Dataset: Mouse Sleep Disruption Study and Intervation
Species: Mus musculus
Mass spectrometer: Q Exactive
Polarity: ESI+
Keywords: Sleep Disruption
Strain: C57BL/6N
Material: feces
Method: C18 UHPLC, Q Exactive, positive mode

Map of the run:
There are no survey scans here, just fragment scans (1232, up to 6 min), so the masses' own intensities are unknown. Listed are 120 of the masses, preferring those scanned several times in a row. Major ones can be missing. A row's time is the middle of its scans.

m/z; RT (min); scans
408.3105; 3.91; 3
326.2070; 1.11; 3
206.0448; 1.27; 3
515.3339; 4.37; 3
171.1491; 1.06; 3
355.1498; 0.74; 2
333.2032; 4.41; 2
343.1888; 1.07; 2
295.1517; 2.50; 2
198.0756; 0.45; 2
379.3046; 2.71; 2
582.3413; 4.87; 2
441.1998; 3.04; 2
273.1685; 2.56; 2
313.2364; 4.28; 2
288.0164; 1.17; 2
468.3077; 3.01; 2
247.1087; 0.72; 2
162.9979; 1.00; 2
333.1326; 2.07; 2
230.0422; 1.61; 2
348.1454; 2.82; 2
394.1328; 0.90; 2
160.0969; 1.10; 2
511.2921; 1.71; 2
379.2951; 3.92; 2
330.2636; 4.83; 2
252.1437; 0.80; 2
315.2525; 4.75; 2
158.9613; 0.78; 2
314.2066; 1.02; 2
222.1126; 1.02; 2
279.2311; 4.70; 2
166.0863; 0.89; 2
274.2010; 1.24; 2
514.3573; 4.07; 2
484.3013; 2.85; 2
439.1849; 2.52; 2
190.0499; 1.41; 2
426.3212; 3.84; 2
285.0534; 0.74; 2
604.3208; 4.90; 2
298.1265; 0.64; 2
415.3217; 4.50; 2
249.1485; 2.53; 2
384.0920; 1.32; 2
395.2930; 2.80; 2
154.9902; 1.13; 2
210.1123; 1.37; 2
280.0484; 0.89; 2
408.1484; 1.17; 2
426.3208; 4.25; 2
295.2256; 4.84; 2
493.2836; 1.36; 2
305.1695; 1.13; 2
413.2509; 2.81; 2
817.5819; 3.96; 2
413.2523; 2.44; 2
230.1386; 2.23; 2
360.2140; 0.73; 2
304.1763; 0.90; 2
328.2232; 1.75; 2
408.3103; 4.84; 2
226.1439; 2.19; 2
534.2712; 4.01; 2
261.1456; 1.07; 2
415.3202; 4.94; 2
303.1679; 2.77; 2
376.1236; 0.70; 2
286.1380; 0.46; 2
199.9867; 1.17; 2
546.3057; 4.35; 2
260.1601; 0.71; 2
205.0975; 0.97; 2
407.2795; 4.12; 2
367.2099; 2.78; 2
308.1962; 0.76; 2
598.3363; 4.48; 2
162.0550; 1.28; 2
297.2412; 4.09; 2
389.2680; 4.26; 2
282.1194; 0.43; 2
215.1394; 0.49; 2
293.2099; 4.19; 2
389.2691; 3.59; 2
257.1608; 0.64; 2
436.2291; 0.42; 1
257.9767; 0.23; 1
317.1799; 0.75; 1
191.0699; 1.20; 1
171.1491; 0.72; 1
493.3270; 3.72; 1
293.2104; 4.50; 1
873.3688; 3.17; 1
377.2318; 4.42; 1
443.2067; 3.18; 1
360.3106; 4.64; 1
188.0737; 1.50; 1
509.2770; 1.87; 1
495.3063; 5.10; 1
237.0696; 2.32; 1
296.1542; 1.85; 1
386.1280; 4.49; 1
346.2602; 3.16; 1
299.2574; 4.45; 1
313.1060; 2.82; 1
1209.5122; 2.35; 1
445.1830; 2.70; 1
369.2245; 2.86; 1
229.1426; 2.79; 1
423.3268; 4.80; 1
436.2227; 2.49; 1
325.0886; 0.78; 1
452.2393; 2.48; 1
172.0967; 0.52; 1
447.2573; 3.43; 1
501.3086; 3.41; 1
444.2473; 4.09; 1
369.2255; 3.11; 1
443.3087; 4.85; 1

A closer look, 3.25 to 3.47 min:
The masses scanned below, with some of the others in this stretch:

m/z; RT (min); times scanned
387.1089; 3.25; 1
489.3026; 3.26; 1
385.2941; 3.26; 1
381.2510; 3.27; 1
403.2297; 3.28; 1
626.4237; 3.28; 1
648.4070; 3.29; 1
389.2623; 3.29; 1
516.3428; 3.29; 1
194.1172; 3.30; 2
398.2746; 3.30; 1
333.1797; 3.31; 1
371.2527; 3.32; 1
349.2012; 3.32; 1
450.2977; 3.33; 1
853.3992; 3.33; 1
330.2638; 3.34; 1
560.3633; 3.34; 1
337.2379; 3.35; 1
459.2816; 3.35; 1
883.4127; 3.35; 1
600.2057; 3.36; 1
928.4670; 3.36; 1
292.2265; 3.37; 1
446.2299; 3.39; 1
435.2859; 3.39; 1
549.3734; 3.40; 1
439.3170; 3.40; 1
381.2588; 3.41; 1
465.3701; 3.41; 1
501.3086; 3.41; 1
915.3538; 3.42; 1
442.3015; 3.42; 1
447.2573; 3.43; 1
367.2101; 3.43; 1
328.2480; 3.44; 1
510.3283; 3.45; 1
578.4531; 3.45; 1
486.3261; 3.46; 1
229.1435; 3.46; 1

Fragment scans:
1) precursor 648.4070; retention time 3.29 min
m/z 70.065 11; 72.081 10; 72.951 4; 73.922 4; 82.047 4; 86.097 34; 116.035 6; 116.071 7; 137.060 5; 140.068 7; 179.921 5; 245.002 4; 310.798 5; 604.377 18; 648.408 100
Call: C30H55N7NaO7+; most likely C30H55N7O7 as [M+Na]+. No structure assigned. This ion alone may not settle the call.
Peak formulas, by exact mass: 648.408: C30H55N7NaO7+ (precursor); 604.377: C28H51N7NaO6+ (C2H4O lost); 137.060: C8H9O2+; 116.071: C5H10NO2+; 116.035: C4H6NO3+; 86.097: C5H12N+; 72.081: C4H10N+; 70.065: C4H8N+

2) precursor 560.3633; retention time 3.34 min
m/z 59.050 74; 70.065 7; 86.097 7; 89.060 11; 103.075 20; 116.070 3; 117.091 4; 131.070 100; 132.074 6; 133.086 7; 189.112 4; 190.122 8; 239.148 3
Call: C25H54NO12+; most likely C25H50O12 as [M+NH4]+. No structure assigned. Likely class: Carboxylic acids and derivatives. This scan alone may not settle the call.
Peak formulas, by exact mass: 190.122: C12H16NO+; 133.086: C6H13O3+; 131.070: C6H11O3+; 103.075: C5H11O2+; 89.060: C4H9O2+; 59.050: C3H7O+
Chance of each structure for C25H50O12 [M+NH4]+: COCCOCCOCCOCCOCCOCCOCCOCCOCCOCC(=O)OC(C)(C)C 0.40; something else 0.60

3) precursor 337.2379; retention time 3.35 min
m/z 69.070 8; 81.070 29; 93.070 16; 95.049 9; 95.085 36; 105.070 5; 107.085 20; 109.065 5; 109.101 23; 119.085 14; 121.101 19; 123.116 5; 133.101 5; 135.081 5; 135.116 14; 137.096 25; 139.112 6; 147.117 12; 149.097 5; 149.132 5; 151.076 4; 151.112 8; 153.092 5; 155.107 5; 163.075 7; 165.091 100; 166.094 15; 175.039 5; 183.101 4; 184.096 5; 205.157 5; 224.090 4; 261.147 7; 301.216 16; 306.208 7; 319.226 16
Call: Composition C20H33O4+; not identified further. This scan alone may not settle the call.
Peak formulas, by exact mass: 319.226: C20H31O3+ (H2O lost); 301.216: C20H29O2+ (2 H2O lost); 205.157: C14H21O+; 183.101: C10H15O3+; 165.091: C10H13O2+; 163.075: C10H11O2+; 155.107: C9H15O2+; 153.092: C9H13O2+; 151.112: C10H15O+; 151.076: C9H11O2+; 149.132: C11H17+; 149.097: C10H13O+; 147.117: C11H15+; 139.112: C9H15O+; 137.096: C9H13O+; 135.116: C10H15+; 135.081: C9H11O+; 133.101: C10H13+; 123.116: C9H15+; 121.101: C9H13+; 119.085: C9H11+; 109.101: C8H13+; 109.065: C7H9O+; 107.085: C8H11+; 105.070: C8H9+; 95.085: C7H11+; 95.049: C6H7O+; 93.070: C7H9+; 81.070: C6H9+; 69.070: C5H9+

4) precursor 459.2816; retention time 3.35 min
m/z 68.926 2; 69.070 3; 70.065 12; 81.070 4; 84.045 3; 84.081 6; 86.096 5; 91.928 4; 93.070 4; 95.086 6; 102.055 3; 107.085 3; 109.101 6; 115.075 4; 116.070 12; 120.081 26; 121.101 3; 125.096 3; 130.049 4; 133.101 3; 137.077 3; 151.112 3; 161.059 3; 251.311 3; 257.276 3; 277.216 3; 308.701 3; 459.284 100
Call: Low-mass fragments fit 133.101 C10H13+, 130.049 C5H8NO3+, 121.101 C9H13+, 120.081 C8H10N+, 116.070 C5H10NO2+, 115.075 C6H11O2+, 109.101 C8H13+, 107.085 C8H11+, 102.055 C4H8NO2+, 95.086 C7H11+, 93.070 C7H9+, 86.096 C5H12N+, 84.081 C5H10N+, 84.045 C4H6NO+, 81.070 C6H9+, 70.065 C4H8N+, 69.070 C5H9+. Often a marker: 120.081 (phenylalanine immonium), 86.096 (leucine or isoleucine immonium), 84.081 (lysine or pipecolate immonium); isomers are possible. No confident formula. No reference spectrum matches.

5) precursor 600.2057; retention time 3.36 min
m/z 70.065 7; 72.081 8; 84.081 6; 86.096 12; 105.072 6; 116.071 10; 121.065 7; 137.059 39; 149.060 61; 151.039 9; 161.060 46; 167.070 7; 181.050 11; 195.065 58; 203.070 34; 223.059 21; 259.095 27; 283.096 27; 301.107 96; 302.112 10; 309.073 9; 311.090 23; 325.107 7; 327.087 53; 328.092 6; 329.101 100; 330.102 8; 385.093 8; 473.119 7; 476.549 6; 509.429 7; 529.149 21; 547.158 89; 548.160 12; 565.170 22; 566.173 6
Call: C30H34NO12+; most likely C30H30O12 as [M+NH4]+. No structure assigned.
Peak formulas, by exact mass: 565.170: C30H29O11+ (H2O + NH3 lost); 547.158: C30H27O10+ (2 H2O + NH3 lost); 529.149: C30H25O9+; 385.093: C20H17O8+; 329.101: C18H17O6+; 327.087: C18H15O6+; 325.107: C19H17O5+; 311.090: C18H15O5+; 301.107: C17H17O5+; 283.096: C17H15O4+; 259.095: C15H15O4+; 223.059: C11H11O5+; 203.070: C12H11O3+; 195.065: C10H11O4+; 181.050: C9H9O4+; 167.070: C9H11O3+; 161.060: C10H9O2+; 151.039: C8H7O3+; 149.060: C9H9O2+; 137.059: C8H9O2+; 121.065: C8H9O+

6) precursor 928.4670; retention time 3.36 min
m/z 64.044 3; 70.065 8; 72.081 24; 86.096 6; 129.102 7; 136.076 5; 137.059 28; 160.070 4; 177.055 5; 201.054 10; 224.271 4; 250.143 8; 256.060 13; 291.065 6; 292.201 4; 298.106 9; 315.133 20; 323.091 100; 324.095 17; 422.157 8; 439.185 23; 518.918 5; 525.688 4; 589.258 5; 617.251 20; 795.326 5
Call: Low-mass fragments fit 129.102 C6H13N2O+, 86.096 C5H12N+, 72.081 C4H10N+, 70.065 C4H8N+. No confident formula. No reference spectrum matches.

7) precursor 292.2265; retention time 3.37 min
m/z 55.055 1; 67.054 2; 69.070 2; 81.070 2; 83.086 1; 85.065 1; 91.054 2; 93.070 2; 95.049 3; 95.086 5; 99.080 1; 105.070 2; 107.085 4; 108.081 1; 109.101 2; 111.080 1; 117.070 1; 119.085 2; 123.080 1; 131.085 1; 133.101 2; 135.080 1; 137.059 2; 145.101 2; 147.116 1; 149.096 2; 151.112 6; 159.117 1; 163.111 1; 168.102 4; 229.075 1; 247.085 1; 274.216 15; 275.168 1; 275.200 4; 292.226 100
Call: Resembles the [M+H-2H2O]+ spectrum of FA 18:2;O3 (m/z 293.2111); the precursor differs by +HN -O. (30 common, 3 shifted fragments) Ion formula C18H30NO2+. The scaffold is a hypothesis.
Peak formulas, by exact mass: 292.226: C18H30NO2+ (precursor); 275.200: C18H27O2+ (NH3 lost); 274.216: C18H28NO+ (H2O lost); 163.111: C11H15O+; 159.117: C12H15+; 151.112: C10H15O+; 149.096: C10H13O+; 147.116: C11H15+; 145.101: C11H13+; 135.080: C9H11O+; 133.101: C10H13+; 131.085: C10H11+; 123.080: C8H11O+; 119.085: C9H11+; 117.070: C9H9+; 109.101: C8H13+; 108.081: C7H10N+; 107.085: C8H11+; 105.070: C8H9+; 95.086: C7H11+; 95.049: C6H7O+; 93.070: C7H9+; 91.054: C7H7+; 83.086: C6H11+; 81.070: C6H9+; 69.070: C5H9+; 67.054: C5H7+; 55.055: C4H7+

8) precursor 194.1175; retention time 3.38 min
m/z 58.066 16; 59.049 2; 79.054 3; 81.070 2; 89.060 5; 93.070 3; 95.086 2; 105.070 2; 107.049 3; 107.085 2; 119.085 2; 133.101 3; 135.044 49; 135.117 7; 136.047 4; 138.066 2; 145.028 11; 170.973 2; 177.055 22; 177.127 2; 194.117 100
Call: Ion formula probably C11H16NO2+.
Peak formulas, by exact mass: 194.117: C11H16NO2+ (precursor); 135.117: C10H15+ (CHNO2 lost); 135.044: C8H7O2+ (C3H9N lost); 133.101: C10H13+ (CH3NO2 lost); 119.085: C9H11+ (C2H5NO2 lost); 107.049: C7H7O+ (C4H9NO lost); 95.086: C7H11+ (C4H5NO2 lost); 93.070: C7H9+; 81.070: C6H9+; 79.054: C6H7+; 58.066: C3H8N+
Chance of each structure for C11H16NO2 [M]+: (4-carboxyphenyl)methyl-trimethylazanium, C[N+](C)(C)Cc1ccc(C(=O)O)cc1 0.16; something else 0.84

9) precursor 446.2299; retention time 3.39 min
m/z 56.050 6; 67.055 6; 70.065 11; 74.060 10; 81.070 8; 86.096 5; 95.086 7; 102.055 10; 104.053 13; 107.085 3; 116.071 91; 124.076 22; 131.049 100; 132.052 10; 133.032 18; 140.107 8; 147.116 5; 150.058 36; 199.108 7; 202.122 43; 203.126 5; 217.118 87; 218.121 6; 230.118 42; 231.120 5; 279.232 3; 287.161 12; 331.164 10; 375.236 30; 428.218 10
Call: C23H32N3O6+; most likely C23H31N3O6 as [M+H]+. No structure assigned.
Peak formulas, by exact mass: 428.218: C23H30N3O5+ (H2O lost); 331.164: C18H23N2O4+; 287.161: C13H23N2O5+; 230.118: C14H16NO2+; 217.118: C9H17N2O4+; 202.122: C13H16NO+; 199.108: C9H15N2O3+; 147.116: C11H15+; 140.107: C8H14NO+; 131.049: C9H7O+; 124.076: C7H10NO+; 116.071: C5H10NO2+; 102.055: C4H8NO2+; 95.086: C7H11+; 86.096: C5H12N+; 81.070: C6H9+; 74.060: C3H8NO+; 70.065: C4H8N+; 67.055: C5H7+; 56.050: C3H6N+
Chance of each structure for C23H31N3O6 [M+H]+: CC(C)C(NC(=O)C=Cc1ccccc1)C(=O)NC(C(=O)N1CCCC1C(=O)O)C(C)O (in silico) 0.12; something else 0.88

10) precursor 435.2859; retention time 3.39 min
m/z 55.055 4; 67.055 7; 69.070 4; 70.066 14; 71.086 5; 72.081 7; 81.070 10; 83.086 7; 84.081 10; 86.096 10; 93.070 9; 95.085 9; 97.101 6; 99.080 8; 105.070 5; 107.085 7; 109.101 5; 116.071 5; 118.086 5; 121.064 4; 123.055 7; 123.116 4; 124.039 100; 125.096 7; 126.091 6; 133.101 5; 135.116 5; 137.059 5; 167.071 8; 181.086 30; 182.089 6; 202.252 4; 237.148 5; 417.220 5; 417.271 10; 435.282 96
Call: Ion formula probably C24H39N2O5+.
Peak formulas, by exact mass: 435.282: C24H39N2O5+ (precursor); 237.148: C14H21O3+; 181.086: C10H13O3+; 167.071: C9H11O3+; 137.059: C8H9O2+; 133.101: C10H13+; 126.091: C7H12NO+; 125.096: C8H13O+; 124.039: C6H6NO2+; 123.116: C9H15+; 123.055: C6H7N2O+; 118.086: C5H12NO2+; 116.071: C5H10NO2+; 109.101: C8H13+; 107.085: C8H11+; 105.070: C8H9+; 99.080: C6H11O+; 97.101: C7H13+; 95.085: C7H11+; 93.070: C7H9+; 86.096: C5H12N+; 84.081: C5H10N+; 83.086: C6H11+; 81.070: C6H9+; 72.081: C4H10N+; 71.086: C5H11+; 70.066: C4H8N+; 67.055: C5H7+; 55.055: C4H7+

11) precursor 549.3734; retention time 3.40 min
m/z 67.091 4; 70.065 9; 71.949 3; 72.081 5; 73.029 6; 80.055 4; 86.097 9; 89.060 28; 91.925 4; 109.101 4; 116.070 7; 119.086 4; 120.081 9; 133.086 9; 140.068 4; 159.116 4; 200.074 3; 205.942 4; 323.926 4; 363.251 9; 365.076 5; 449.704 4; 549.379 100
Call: Low-mass fragments fit 159.116 C12H15+, 120.081 C8H10N+, 119.086 C9H11+, 116.070 C5H10NO2+, 109.101 C8H13+, 89.060 C4H9O2+, 86.097 C5H12N+, 73.029 C3H5O2+, 72.081 C4H10N+, 70.065 C4H8N+. Often a marker: 120.081 (phenylalanine immonium), 89.060 (polyethylene glycol unit), 86.097 (leucine or isoleucine immonium); isomers are possible. No confident formula. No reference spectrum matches.

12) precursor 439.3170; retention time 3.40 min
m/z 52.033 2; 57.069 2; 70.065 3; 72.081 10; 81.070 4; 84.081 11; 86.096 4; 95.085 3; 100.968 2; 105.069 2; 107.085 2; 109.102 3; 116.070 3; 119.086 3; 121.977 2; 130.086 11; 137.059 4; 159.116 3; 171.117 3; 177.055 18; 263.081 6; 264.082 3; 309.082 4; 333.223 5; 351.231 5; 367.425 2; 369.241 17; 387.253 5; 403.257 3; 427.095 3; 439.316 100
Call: Ion formula probably C24H43N2O5+. This ion alone may not settle the call.
Peak formulas, by exact mass: 439.316: C24H43N2O5+ (precursor); 177.055: C10H9O3+; 171.117: C13H15+; 159.116: C12H15+; 137.059: C8H9O2+; 130.086: C6H12NO2+; 119.086: C9H11+; 116.070: C5H10NO2+; 109.102: C8H13+; 107.085: C8H11+; 105.069: C8H9+; 95.085: C7H11+; 86.096: C5H12N+; 84.081: C5H10N+; 81.070: C6H9+; 72.081: C4H10N+; 70.065: C4H8N+; 57.069: C4H9+

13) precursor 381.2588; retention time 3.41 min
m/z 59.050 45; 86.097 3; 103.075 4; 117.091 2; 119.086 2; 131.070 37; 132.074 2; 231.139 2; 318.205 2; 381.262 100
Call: Low-mass fragments fit 103.075 C5H11O2+, 86.097 C5H12N+, 59.050 C3H7O+. Ranked ion formulas (unconfirmed): C17H37N2O7+, score 0.08. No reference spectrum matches.

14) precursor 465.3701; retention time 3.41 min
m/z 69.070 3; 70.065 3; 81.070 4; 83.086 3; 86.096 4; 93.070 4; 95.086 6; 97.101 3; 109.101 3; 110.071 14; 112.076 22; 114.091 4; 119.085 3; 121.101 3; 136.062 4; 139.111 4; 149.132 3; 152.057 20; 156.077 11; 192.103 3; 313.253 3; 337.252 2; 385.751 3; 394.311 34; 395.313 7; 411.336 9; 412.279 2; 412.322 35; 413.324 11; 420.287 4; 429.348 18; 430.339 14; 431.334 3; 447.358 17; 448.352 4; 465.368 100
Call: [M+H]+ of C27H48N2O4; probably 1,3-diaminopropane-CA, CC(CCC(=O)NCCCN)C1CCC2C3C(O)CC4CC(O)CCC4(C)C3CC(O)C12C or a near isomer. Likely class: Steroids and steroid derivatives.
Peak formulas, by exact mass: 465.368: C27H49N2O4+ (precursor); 447.358: C27H47N2O3+ (H2O lost); 429.348: C27H45N2O2+ (2 H2O lost); 412.322: C27H42NO2+ (2 H2O + NH3 lost); 411.336: C27H43N2O+ (3 H2O lost); 394.311: C27H40NO+; 337.252: C24H33O+; 192.103: C11H14NO2+; 149.132: C11H17+; 139.111: C9H15O+; 121.101: C9H13+; 119.085: C9H11+; 114.091: C6H12NO+; 112.076: C6H10NO+; 109.101: C8H13+; 97.101: C7H13+; 95.086: C7H11+; 93.070: C7H9+; 86.096: C5H12N+; 83.086: C6H11+; 81.070: C6H9+; 70.065: C4H8N+; 69.070: C5H9+
Chance of each structure: 1,3-diaminopropane-CA, CC(CCC(=O)NCCCN)C1CCC2C3C(O)CC4CC(O)CCC4(C)C3CC(O)C12C as [M+H]+ 0.11; CC(CCC(=O)NCCCN)C1CCC2C3C(O)C(O)C4CC(O)CCC4(C)C3CCC12C as [M+H]+ (in silico) 0.07; CC(CCC(=O)NC1CC1)C1CCC2C3C(O)CC4CC(O)CCC4(C)C3CC(O)C12C as [M+NH4]+ 0.05; something else 0.77

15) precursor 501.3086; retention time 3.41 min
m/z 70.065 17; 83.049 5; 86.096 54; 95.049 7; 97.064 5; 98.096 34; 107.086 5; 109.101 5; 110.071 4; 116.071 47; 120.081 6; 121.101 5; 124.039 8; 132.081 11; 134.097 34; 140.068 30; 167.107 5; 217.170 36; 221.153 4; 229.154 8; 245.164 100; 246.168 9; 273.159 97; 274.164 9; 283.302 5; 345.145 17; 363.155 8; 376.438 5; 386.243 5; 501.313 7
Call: Low-mass fragments fit 134.097 C9H12N+, 132.081 C9H10N+, 124.039 C6H6NO2+, 120.081 C8H10N+, 116.071 C5H10NO2+, 109.101 C8H13+, 98.096 C6H12N+, 95.049 C6H7O+, 86.096 C5H12N+, 70.065 C4H8N+. Often a marker: 86.096 (leucine or isoleucine immonium), 70.065 (proline immonium); isomers are possible. No confident formula. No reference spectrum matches.

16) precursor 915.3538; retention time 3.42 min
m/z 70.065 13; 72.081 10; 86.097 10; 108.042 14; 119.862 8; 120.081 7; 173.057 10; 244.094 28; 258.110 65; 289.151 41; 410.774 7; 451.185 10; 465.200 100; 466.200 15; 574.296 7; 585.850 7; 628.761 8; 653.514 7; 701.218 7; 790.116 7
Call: Low-mass fragments fit 120.081 C8H10N+, 86.097 C5H12N+, 72.081 C4H10N+, 70.065 C4H8N+. No confident formula. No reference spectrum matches.

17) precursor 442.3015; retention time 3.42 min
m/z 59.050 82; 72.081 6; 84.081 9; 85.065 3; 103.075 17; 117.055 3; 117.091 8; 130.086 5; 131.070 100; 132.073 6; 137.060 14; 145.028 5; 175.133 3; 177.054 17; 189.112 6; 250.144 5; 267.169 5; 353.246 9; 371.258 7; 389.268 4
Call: Ion formula probably C20H44NO9+.
Peak formulas, by exact mass: 189.112: C9H17O4+; 177.054: C10H9O3+; 145.028: C9H5O2+; 137.060: C8H9O2+; 131.070: C6H11O3+; 117.091: C6H13O2+; 103.075: C5H11O2+; 59.050: C3H7O+

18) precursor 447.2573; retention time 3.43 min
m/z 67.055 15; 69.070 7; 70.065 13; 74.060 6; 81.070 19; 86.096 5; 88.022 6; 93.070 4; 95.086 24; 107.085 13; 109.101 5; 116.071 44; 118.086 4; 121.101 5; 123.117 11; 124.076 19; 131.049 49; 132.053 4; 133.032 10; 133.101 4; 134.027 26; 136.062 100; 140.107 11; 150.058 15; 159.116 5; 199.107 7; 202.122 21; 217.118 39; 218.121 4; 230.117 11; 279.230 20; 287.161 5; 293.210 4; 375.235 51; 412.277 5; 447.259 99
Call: Low-mass fragments fit 124.076 C7H10NO+, 123.117 C9H15+, 116.071 C5H10NO2+, 107.085 C8H11+, 95.086 C7H11+, 81.070 C6H9+, 74.060 C3H8NO+, 70.065 C4H8N+, 69.070 C5H9+, 67.055 C5H7+. No confident formula. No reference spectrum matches.

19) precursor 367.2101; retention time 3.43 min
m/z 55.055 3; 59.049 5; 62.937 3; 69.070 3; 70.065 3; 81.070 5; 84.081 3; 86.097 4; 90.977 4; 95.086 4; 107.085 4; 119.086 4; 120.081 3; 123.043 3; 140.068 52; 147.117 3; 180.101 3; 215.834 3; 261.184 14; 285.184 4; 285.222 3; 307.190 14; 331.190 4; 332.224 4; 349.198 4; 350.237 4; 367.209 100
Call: Ion formula probably C18H32NaO6+. This scan alone may not settle the call.

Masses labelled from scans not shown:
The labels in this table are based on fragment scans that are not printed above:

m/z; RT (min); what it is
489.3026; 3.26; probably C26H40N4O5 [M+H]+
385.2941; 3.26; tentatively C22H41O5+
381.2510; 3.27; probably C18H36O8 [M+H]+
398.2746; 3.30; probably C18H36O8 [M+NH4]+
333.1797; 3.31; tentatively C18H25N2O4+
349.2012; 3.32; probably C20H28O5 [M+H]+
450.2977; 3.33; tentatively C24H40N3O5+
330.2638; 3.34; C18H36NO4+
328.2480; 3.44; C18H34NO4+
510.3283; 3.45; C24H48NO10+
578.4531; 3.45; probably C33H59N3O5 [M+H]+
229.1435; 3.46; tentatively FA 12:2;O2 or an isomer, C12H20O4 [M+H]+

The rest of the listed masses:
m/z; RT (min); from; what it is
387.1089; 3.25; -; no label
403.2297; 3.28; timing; probably [M+Na]+ of the molecule that gives 398.2746 (C18H36O8)
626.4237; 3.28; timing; probably [M+H]+ of the molecule that gives 648.4070 (C30H55N7O7)
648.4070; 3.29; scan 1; probably C30H55N7O7 [M+Na]+
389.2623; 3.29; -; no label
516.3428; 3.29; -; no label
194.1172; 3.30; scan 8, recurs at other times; tentatively C11H16NO2+ (perhaps background, or a peak's tail)
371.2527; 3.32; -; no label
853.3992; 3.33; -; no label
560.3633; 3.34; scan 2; probably C25H50O12 [M+NH4]+
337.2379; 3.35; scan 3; probably C20H33O4+
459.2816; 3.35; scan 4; no label
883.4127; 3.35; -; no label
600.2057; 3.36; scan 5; probably C30H30O12 [M+NH4]+
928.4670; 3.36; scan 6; no label
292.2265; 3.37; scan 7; C18H30NO2+
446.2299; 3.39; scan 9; probably C23H31N3O6 [M+H]+
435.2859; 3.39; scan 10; tentatively C24H39N2O5+
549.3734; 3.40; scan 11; no label
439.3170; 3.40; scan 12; tentatively C24H43N2O5+
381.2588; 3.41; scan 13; no label
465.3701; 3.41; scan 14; likely 1,3-diaminopropane-CA or an isomer, C27H48N2O4 [M+H]+
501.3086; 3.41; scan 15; no label
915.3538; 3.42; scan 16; no label
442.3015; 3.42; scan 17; tentatively C20H44NO9+
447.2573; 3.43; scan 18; no label
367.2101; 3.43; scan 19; tentatively C18H32NaO6+
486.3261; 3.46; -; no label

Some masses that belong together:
- At 3.29 min, 2 masses probably come from one molecule, C30H55N7O7: 648.4070 [M+Na]+ and 626.4237 [M+H]+.
- At 3.30 min, 2 masses probably come from one molecule, C18H36O8: 398.2746 [M+NH4]+ and 403.2297 [M+Na]+.